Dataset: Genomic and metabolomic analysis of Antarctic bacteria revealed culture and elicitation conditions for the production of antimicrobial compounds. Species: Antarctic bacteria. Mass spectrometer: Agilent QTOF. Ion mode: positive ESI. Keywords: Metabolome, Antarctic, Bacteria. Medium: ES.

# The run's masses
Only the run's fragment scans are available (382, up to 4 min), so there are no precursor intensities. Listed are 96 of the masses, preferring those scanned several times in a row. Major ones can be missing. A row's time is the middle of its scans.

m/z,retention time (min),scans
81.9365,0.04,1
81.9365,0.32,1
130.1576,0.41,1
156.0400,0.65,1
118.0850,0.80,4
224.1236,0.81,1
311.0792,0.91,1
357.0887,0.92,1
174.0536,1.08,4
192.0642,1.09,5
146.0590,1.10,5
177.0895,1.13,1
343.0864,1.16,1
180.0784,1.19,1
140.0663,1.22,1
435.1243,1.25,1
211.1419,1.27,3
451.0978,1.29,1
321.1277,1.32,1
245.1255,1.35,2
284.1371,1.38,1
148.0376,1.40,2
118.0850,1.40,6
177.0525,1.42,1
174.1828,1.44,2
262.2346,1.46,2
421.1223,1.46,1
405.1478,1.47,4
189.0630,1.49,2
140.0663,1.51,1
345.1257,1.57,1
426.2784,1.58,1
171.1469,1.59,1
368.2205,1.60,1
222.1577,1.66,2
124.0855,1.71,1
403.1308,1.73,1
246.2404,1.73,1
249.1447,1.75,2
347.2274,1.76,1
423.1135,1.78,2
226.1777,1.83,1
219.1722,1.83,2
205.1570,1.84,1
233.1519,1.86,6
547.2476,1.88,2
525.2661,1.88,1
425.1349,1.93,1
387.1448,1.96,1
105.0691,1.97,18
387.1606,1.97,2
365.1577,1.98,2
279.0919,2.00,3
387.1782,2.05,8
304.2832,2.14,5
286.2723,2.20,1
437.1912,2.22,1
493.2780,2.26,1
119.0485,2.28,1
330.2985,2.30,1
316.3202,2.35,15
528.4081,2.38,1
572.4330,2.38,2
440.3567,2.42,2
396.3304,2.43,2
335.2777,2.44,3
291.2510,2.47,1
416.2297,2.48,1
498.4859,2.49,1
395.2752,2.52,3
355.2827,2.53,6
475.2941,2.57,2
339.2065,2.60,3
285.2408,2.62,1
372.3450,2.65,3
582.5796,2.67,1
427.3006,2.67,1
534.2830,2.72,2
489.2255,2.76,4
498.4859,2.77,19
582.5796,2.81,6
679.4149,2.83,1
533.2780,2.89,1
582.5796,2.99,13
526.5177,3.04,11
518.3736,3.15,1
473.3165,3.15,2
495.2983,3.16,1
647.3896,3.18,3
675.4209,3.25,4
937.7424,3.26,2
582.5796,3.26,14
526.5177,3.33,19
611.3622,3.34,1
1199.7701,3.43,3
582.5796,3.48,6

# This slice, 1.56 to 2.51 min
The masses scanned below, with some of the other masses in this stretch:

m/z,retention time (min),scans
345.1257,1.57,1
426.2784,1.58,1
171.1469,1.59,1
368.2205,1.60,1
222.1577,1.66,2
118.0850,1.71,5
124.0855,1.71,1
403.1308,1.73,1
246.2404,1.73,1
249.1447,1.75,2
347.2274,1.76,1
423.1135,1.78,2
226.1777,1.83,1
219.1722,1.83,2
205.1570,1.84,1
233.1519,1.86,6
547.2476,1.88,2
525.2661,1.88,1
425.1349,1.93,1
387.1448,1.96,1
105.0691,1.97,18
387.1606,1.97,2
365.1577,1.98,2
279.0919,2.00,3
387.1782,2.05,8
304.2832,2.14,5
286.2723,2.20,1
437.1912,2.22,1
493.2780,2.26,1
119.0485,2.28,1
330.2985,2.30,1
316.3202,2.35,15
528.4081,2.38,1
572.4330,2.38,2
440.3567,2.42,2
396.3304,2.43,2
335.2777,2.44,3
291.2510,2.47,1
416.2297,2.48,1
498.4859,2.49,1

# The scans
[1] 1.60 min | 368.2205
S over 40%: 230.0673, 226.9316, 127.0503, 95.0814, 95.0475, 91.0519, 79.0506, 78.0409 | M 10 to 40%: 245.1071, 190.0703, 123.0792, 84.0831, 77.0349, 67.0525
Tentative composition C23H30NO3+. Some main peaks are unassigned, so the spectrum may be mixed.

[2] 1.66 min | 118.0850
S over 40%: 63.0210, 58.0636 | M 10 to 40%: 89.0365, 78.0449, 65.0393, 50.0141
The ion is C5H12NO2+. A better scan would help confirm this. Some main peaks are unassigned, so the spectrum may be mixed.

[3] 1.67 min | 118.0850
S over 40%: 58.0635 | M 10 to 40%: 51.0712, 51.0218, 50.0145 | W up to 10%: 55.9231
Tentative composition C5H12NO2+. Confidence 0.71.
Assigned peaks: 51.0218 C4H3+; 58.0635 C3H8N+ (loss of C2H4O2)

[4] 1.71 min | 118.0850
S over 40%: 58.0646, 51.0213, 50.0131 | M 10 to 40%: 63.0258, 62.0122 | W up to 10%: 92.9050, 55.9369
The ion is C5H12NO2+. A better scan would help confirm this. Confidence 0.96.
Assigned peaks: 51.0213 C4H3+; 58.0646 C3H8N+ (loss of C2H4O2)

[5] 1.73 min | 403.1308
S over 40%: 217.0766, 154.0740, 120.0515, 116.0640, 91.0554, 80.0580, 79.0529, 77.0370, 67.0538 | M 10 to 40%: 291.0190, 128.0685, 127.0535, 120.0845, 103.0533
Tentative composition C19H24NaO8+. A better scan would help confirm this. Confidence 0.71.
Assigned peaks: 67.0538 C5H7+; 91.0554 C7H7+; 103.0533 C8H7+; 127.0535 C10H7+

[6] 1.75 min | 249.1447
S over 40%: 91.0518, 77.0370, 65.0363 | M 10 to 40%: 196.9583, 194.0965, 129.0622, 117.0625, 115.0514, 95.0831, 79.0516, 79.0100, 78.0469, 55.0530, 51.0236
Small ions: 55.0530 C4H7+, 51.0236 C4H3+. No formula scored well. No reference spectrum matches.

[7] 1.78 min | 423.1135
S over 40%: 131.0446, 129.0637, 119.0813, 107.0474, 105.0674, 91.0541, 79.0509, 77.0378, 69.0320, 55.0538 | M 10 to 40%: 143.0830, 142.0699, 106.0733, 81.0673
Small ions: 91.0541 C7H7+, 55.0538 C4H7+. Often a marker: 91.0541 (benzyl or tropylium); isomers are possible. No formula scored well. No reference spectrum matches.

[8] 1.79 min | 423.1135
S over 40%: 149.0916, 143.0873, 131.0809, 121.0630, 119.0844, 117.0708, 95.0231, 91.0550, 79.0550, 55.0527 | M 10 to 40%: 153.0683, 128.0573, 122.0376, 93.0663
Small ions: 79.0550 C6H7+, 55.0527 C4H7+. Candidate ion formulas, none certain: C18H23N4O4S2+, score 0.12. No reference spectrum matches.

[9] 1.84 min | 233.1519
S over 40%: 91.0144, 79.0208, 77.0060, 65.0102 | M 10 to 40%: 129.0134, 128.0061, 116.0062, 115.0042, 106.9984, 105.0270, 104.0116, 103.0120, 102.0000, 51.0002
The ion is C15H21O2+. A better scan would help confirm this. Some main peaks are unassigned, so the spectrum may be mixed.

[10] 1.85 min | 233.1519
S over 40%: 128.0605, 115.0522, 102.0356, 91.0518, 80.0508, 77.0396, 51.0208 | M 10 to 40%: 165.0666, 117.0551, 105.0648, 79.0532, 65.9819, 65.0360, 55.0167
The ion is C15H21O2+. A better scan would help confirm this. Some main peaks are unassigned, so the spectrum may be mixed.

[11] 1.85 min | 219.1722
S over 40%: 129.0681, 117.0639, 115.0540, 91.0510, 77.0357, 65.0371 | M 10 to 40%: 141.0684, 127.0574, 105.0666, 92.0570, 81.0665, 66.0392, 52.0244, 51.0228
The ion is C15H23O+. A better scan would help confirm this. Some main peaks are unassigned, so the spectrum may be mixed.

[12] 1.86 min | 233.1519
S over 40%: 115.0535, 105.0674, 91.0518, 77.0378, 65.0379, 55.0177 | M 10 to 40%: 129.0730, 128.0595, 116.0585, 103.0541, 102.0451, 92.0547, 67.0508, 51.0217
Likely formula C15H20O2 ([M+H]+, ion C15H21O2+). A better scan would help confirm this. Confidence 0.78.
Assigned peaks: 51.0217 C4H3+; 55.0177 C3H3O+; 65.0379 C5H5+; 77.0378 C6H5+; 103.0541 C8H7+; 115.0535 C9H7+

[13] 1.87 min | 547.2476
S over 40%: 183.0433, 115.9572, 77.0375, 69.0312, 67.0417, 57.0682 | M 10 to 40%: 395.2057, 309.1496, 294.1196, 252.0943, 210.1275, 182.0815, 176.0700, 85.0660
Small ions: 85.0660 C5H9O+, 57.0682 C4H9+. No formula scored well. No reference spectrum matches.

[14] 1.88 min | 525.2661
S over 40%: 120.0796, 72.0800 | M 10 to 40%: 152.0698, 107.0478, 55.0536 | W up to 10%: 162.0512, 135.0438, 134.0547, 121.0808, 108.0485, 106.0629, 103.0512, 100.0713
Small ions: 72.0800 C4H10N+, 55.0536 C4H7+. No formula scored well. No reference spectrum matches.

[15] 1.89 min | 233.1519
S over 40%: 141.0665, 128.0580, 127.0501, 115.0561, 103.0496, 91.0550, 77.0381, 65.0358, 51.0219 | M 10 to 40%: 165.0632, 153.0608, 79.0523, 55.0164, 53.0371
Tentative composition C15H21O2+. A better scan would help confirm this. Some main peaks are unassigned, so the spectrum may be mixed.

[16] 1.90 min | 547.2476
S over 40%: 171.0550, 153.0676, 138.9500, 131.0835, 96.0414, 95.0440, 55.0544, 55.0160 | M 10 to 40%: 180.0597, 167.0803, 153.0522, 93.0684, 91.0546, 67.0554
Small ions: 91.0546 C7H7+, 67.0554 C5H7+, 55.0544 C4H7+, 55.0160 C3H3O+. Often a marker: 91.0546 (benzyl or tropylium); isomers are possible. No formula scored well. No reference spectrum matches.

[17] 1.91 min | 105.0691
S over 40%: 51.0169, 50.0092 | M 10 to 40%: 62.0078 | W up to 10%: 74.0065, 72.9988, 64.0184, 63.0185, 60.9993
The ion is C8H9+. Some main peaks are unassigned, so the spectrum may be mixed.

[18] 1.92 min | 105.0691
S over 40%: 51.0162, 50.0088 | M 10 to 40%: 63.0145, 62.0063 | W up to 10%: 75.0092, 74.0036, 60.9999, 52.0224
The ion is C8H9+. Some main peaks are unassigned, so the spectrum may be mixed.

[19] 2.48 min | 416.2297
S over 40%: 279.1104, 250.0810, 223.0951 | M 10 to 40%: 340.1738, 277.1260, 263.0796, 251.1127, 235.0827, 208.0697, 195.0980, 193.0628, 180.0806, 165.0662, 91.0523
No formula scored well. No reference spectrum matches.

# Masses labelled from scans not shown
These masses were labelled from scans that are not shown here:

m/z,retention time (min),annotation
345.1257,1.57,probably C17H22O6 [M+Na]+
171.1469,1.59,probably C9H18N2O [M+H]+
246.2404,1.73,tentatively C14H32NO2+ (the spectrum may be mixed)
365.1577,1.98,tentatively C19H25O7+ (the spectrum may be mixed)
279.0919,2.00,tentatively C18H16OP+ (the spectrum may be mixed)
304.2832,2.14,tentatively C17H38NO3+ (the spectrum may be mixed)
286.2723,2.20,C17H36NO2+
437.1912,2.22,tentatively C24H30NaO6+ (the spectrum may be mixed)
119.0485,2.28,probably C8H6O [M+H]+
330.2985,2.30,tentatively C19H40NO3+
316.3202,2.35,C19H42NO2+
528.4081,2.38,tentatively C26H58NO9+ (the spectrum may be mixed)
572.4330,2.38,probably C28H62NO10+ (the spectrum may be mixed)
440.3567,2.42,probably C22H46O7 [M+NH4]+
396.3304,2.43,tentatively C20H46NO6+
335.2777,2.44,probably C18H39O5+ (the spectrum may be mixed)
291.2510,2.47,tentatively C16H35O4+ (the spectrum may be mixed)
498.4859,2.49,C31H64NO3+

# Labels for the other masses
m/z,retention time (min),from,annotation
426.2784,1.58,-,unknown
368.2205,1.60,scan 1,tentatively C23H30NO3+ (the spectrum may be mixed)
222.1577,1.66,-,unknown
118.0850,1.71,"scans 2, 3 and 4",probably C5H12NO2+ (the spectrum may be mixed)
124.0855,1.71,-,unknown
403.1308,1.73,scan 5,tentatively C19H24NaO8+
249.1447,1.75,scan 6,unknown
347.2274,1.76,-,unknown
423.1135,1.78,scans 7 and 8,unknown
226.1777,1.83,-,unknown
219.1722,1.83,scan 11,probably C15H23O+ (the spectrum may be mixed)
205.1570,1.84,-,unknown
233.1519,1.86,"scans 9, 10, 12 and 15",probably C15H20O2 [M+H]+
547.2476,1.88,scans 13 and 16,unknown
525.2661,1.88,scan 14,unknown
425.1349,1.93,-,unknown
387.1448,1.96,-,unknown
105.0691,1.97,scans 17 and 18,probably C8H9+ (the spectrum may be mixed)
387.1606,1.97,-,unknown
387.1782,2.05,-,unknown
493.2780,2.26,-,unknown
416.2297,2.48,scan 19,unknown